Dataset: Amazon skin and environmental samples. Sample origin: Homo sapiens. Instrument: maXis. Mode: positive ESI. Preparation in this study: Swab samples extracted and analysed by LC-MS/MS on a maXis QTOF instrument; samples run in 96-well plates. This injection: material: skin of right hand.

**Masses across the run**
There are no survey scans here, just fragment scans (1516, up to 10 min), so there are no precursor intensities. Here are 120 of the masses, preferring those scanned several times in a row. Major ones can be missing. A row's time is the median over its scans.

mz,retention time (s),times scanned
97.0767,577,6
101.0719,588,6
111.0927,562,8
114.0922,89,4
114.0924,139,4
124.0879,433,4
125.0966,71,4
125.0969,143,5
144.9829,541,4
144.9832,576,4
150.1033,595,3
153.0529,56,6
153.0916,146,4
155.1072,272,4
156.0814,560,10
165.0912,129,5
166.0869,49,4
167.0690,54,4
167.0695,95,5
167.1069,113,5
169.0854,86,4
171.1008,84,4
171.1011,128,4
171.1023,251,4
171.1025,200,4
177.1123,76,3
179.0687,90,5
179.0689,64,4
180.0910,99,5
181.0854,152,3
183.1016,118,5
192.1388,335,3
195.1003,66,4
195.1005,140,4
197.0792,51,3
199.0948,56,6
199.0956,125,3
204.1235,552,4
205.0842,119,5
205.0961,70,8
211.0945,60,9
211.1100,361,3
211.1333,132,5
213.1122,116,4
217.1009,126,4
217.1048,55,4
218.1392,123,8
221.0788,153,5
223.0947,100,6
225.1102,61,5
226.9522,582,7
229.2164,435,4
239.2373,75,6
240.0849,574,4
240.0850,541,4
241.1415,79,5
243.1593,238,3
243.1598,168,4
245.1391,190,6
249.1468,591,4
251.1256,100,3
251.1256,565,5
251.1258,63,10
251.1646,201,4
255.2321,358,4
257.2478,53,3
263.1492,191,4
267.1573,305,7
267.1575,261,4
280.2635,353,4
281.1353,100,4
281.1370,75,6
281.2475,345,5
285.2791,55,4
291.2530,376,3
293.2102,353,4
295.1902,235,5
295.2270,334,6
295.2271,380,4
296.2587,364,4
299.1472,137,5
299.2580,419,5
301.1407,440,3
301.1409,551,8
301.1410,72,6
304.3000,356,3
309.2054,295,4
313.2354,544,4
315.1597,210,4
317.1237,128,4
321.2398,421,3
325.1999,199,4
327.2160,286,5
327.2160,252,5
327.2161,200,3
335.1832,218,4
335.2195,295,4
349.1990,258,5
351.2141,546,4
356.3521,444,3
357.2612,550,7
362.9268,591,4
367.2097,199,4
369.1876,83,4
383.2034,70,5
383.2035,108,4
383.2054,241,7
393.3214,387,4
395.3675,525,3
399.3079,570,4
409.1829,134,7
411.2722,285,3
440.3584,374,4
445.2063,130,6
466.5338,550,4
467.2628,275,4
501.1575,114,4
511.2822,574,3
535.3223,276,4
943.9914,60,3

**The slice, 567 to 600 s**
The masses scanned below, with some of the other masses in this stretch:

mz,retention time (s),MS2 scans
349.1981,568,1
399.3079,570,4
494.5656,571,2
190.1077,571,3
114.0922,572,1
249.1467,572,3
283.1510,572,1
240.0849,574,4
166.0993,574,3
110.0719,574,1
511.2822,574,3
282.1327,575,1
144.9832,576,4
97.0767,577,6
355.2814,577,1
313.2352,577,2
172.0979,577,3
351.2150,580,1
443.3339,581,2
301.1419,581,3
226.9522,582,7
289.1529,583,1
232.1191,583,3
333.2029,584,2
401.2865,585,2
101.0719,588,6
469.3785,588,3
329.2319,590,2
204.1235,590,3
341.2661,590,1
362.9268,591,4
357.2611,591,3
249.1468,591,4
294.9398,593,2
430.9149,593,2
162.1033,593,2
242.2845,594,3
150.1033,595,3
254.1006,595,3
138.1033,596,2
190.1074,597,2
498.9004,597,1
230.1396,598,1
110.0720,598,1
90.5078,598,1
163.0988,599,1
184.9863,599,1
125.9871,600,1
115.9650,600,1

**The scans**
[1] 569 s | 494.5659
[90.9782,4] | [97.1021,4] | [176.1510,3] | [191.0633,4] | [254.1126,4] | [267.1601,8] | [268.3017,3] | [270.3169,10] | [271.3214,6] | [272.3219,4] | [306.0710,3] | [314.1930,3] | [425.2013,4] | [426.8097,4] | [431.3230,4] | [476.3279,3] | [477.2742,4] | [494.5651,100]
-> Tentative composition C34H72N+.

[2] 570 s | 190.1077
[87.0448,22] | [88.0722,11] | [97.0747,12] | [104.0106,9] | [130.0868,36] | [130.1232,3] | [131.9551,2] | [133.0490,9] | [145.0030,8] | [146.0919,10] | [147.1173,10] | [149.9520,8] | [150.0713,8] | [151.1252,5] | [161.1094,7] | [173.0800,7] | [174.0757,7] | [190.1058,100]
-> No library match. No confident formula. Losses from the precursor: NH3 to 173.0800, C2H4O2 to 130.0868. Fragments with one fitting formula: 130.1232 C7H16NO+, 130.0868 C6H12NO2+, 87.0448 C4H7O2+.

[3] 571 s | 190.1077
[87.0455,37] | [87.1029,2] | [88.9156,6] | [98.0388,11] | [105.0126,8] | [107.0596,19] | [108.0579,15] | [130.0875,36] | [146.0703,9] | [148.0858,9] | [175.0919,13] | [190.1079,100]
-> The ion is C8H16NO4+. This scan alone may not settle the call.

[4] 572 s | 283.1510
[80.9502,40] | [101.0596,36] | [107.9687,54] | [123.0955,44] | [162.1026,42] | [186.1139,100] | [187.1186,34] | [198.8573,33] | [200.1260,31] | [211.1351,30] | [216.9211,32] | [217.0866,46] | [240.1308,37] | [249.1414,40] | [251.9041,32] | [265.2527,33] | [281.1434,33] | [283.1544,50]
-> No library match. No confident formula.

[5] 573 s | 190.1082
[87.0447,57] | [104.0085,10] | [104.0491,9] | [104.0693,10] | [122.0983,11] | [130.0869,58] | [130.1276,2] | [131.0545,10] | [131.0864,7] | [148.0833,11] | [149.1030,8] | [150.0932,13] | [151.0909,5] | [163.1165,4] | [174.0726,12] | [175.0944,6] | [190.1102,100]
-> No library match. Ranked ion formulas (unconfirmed): C8H16NO4+, score 0.39. Losses from the precursor: C2H4O2 to 130.0869. Fragments with one fitting formula: 130.0869 C6H12NO2+, 87.0447 C4H7O2+.

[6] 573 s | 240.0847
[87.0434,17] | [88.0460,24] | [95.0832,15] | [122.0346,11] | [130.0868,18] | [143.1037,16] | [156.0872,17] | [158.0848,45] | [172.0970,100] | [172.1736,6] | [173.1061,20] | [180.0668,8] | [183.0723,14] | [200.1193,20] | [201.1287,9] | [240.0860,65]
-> Tentative composition C9H15NNaO5+. Another ion of the same compound would help confirm this.
Annotated peaks: m/z 87.0434 C4H7O2+ loss of C5H8NNaO3; m/z 130.0868 C6H12NO2+ loss of C3H3NaO3; m/z 172.0970 C8H14NO3+ loss of CHNaO2; m/z 240.0860 precursor

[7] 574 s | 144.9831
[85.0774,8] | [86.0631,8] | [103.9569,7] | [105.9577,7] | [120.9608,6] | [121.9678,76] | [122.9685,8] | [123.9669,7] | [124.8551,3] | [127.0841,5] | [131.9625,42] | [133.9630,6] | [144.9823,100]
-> Reads as inorganic or metal-containing ion.

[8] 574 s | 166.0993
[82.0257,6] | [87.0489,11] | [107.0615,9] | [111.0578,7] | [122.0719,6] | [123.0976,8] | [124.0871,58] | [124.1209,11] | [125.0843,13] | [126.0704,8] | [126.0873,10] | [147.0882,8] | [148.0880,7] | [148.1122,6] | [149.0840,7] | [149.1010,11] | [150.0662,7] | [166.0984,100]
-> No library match. No confident formula. Losses from the precursor: H2O to 148.0880.

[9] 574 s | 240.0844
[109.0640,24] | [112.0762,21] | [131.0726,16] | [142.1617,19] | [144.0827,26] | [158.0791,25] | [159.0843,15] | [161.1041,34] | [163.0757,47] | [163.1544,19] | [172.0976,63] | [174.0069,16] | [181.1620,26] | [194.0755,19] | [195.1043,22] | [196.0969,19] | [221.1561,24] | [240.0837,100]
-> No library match. No confident formula. Fragments with one fitting formula: 172.0976 C8H14NO3+, 112.0762 C6H10NO+.

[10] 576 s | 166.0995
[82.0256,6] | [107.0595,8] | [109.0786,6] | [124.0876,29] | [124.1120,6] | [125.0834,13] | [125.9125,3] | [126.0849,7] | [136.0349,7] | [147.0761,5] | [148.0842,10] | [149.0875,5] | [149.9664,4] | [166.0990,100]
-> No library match. No confident formula. Losses from the precursor: C2H2O to 124.0876.

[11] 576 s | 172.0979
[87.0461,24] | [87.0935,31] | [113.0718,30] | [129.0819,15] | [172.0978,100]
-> Tentative composition C8H14NO3+. This scan alone may not settle the call.

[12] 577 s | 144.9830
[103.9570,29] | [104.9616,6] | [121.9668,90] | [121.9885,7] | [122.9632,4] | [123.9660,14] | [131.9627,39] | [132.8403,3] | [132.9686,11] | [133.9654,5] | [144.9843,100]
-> Reads as inorganic or metal-containing ion.

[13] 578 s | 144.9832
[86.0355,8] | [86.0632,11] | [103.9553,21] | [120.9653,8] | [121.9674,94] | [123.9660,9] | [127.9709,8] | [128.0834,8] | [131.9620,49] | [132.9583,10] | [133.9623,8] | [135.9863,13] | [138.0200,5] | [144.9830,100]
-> Reads as inorganic or metal-containing ion.

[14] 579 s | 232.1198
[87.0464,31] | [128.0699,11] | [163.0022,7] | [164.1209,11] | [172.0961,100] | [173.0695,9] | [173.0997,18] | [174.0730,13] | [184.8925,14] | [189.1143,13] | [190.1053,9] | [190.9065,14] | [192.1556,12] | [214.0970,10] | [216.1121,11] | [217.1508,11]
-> The ion is C10H18NO5+. This scan alone may not settle the call.

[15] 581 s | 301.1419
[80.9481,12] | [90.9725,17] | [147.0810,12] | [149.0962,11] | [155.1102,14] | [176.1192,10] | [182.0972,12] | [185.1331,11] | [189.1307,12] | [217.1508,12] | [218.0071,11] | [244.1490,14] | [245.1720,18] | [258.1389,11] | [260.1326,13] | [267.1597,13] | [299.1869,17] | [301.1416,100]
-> Tentative composition C16H22NaO4+. This scan alone may not settle the call. Some main peaks are unassigned, so the spectrum may be mixed.

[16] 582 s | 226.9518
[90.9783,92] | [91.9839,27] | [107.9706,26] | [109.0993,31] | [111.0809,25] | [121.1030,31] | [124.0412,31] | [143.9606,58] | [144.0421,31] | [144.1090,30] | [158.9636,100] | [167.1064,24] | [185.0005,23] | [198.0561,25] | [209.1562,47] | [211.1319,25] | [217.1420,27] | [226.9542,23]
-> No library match. No confident formula.

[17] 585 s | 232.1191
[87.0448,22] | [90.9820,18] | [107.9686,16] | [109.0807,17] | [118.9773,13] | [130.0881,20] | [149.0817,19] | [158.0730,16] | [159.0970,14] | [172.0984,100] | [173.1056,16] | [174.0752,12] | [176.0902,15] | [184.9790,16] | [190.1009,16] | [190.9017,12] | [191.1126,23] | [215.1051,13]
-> Tentative composition C10H18NO5+.

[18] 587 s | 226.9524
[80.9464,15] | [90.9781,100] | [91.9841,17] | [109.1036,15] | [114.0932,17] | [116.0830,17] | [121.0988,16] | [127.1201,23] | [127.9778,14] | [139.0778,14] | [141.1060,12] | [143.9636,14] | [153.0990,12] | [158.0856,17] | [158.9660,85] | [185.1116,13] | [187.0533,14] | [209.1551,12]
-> Reads as salt cluster ion. This scan alone may not settle the call.

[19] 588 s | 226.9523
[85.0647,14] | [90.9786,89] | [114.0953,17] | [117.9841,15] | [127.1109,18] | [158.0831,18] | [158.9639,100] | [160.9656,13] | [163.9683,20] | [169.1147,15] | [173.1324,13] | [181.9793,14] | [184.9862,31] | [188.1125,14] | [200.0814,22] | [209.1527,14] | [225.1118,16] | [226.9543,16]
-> Reads as salt cluster ion. This scan alone may not settle the call.

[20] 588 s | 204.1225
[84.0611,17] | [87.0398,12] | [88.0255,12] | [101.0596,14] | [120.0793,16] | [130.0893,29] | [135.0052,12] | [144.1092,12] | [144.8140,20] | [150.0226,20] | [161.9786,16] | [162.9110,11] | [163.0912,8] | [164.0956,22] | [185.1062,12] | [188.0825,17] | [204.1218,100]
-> Tentative composition C9H18NO4+. This scan alone may not settle the call.

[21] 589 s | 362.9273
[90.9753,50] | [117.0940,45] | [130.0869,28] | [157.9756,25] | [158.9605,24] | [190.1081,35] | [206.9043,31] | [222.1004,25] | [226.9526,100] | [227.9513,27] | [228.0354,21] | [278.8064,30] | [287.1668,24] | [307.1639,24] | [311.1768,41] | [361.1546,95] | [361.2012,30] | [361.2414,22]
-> Reads as salt cluster ion. This scan alone may not settle the call.

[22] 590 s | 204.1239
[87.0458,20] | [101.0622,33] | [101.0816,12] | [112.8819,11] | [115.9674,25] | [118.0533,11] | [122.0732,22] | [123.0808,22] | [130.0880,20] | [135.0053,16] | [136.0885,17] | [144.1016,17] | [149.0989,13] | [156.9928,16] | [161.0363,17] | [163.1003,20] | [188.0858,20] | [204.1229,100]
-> Tentative composition C9H18NO4+.

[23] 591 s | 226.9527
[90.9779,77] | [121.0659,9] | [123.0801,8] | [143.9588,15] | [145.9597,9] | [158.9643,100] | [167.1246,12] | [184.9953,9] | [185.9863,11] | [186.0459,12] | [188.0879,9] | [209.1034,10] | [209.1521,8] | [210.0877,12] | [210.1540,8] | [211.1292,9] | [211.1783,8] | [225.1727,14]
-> Reads as salt cluster ion. This scan alone may not settle the call.

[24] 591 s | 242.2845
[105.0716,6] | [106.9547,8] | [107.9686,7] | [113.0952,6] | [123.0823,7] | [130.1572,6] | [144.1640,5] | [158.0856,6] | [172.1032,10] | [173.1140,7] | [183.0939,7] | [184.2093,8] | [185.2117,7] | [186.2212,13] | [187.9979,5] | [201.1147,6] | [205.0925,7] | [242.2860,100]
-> The ion is C16H36N+.

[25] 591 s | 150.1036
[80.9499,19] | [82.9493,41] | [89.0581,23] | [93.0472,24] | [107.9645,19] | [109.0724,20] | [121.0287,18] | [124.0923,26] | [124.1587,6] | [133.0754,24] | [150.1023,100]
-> Tentative composition C8H12N3+. This scan alone may not settle the call.

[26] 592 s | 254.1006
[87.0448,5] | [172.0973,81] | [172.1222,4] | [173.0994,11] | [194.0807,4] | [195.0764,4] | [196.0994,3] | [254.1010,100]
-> Likely formula C10H17NO5 ([M+Na]+, ion C10H17NNaO5+). This scan alone may not settle the call.
Candidates for C10H17NO5 [M+Na]+, with the chance of each: 2-[acetyl(2-acetyloxyethyl)amino]ethyl acetate, CC(=O)OCCN(CCOC(C)=O)C(C)=O, p=0.35; none of these, p=0.65
Annotated peaks: m/z 87.0448 C4H7O2+ loss of C6H10NNaO3; m/z 172.0973 C8H14NO3+ loss of C2H3NaO2; m/z 194.0807 C10H12NO3+; m/z 254.1010 precursor

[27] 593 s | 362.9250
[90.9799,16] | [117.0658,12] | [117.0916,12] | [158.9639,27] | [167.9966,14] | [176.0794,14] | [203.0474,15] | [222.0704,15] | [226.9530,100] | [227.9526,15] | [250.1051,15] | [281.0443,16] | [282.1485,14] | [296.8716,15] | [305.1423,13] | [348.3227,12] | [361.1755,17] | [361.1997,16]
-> Reads as salt cluster ion. This scan alone may not settle the call.

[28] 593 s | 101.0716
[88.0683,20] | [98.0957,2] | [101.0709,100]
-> Tentative composition C4H9N2O+. This scan alone may not settle the call.

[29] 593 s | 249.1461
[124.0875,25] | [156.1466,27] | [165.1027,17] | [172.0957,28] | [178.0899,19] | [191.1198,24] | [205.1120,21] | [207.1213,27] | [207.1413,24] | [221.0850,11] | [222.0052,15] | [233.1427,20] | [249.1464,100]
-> Tentative composition C10H21N2O5+. Another ion of the same compound would help confirm this.

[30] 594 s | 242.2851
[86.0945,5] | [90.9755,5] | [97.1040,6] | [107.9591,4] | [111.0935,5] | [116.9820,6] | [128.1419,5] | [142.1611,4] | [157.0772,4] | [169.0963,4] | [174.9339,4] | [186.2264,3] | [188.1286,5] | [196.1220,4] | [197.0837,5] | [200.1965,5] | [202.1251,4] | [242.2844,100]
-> Tentative composition C16H36N+.

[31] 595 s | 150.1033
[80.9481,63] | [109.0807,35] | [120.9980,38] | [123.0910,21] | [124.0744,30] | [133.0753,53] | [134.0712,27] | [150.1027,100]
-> Tentative composition C8H12N3+. This scan alone may not settle the call.

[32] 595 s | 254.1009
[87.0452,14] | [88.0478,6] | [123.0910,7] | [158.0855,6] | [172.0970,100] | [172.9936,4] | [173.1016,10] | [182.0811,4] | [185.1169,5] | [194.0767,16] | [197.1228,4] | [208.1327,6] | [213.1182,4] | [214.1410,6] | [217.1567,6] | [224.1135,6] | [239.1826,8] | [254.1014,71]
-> Likely formula C10H17NO5 ([M+Na]+, ion C10H17NNaO5+). Class: Carboxylic acids and derivatives. This scan alone may not settle the call.
Candidates for C10H17NO5 [M+Na]+, with the chance of each: 2-[acetyl(2-acetyloxyethyl)amino]ethyl acetate, CC(=O)OCCN(CCOC(C)=O)C(C)=O, p=0.35; none of these, p=0.65
Annotated peaks: m/z 172.0970 C8H14NO3+ loss of C2H3NaO2; m/z 185.1169 C10H17O3+ loss of NNaO2; m/z 254.1014 precursor

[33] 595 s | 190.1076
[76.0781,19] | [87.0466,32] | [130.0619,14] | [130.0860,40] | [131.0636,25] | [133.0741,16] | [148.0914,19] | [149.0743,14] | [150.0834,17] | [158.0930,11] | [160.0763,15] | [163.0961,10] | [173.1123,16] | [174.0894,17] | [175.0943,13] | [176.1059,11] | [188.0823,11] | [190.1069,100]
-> Tentative composition C8H16NO4+.

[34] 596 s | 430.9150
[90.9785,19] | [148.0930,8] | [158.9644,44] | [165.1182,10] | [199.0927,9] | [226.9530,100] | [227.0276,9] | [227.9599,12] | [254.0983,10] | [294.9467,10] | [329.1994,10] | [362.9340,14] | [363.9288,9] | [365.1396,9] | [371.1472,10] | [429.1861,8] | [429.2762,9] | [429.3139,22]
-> Reads as salt cluster ion. This scan alone may not settle the call.

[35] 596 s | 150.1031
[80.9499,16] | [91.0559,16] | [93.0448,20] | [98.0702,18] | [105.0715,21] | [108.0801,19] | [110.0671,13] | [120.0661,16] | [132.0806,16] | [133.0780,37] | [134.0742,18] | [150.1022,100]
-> Tentative composition C8H12N3+. This scan alone may not settle the call.

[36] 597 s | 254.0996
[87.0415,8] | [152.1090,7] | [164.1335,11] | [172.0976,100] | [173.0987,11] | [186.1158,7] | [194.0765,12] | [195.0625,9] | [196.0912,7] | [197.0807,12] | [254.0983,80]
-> Likely formula C10H17NO5 ([M+Na]+, ion C10H17NNaO5+). This scan alone may not settle the call.
Candidates for C10H17NO5 [M+Na]+, with the chance of each: 2-[acetyl(2-acetyloxyethyl)amino]ethyl acetate, CC(=O)OCCN(CCOC(C)=O)C(C)=O, p=0.35; none of these, p=0.65
Annotated peaks: m/z 172.0976 C8H14NO3+ loss of C2H3NaO2; m/z 195.0625 C8H12NaO4+ loss of C2H5NO; m/z 197.0807 C10H13O4+; m/z 254.0983 precursor

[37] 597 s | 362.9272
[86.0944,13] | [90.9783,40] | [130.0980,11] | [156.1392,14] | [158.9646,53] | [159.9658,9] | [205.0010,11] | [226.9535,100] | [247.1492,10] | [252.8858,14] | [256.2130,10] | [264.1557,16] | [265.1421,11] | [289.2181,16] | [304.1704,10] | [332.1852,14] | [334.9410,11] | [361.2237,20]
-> Reads as salt cluster ion. This scan alone may not settle the call.

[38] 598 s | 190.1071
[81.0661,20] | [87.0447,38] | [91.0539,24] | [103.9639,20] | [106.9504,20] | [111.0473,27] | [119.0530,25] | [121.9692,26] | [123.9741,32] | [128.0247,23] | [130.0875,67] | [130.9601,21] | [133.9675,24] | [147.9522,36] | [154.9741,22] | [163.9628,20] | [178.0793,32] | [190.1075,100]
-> Tentative composition C8H16NO4+. Some main peaks are unassigned, so the spectrum may be mixed.

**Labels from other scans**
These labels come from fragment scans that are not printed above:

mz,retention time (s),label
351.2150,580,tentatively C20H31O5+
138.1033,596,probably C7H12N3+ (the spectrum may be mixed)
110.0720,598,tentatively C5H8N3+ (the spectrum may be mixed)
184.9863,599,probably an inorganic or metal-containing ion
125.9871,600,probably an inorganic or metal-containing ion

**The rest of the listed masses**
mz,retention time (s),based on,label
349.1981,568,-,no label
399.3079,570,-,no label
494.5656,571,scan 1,tentatively C34H72N+
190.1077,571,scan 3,probably C8H16NO4+
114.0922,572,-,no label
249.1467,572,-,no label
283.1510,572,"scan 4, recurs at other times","no label (perhaps background, or a peak's tail)"
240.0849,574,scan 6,tentatively C9H15NNaO5+
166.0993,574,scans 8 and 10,no label
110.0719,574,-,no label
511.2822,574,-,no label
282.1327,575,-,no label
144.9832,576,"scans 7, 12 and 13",probably an inorganic or metal-containing ion
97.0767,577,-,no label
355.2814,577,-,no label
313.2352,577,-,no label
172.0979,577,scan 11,tentatively C8H14NO3+
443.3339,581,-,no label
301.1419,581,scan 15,tentatively C16H22NaO4+ (the spectrum may be mixed)
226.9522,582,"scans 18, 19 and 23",probably a salt cluster ion
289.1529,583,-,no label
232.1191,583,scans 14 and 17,probably C10H18NO5+
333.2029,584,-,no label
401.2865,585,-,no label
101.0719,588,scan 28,tentatively C4H9N2O+
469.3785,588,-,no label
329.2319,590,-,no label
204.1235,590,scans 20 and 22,tentatively C9H18NO4+
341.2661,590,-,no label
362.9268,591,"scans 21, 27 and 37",probably a salt cluster ion
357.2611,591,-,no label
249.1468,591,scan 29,tentatively C10H21N2O5+
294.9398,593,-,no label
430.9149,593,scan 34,probably a salt cluster ion
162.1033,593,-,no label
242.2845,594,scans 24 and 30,probably C16H36N+
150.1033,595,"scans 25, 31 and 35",tentatively C8H12N3+
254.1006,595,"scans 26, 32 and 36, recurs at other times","probably C10H17NO5 [M+Na]+ (perhaps background, or a peak's tail)"
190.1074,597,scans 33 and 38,tentatively C8H16NO4+
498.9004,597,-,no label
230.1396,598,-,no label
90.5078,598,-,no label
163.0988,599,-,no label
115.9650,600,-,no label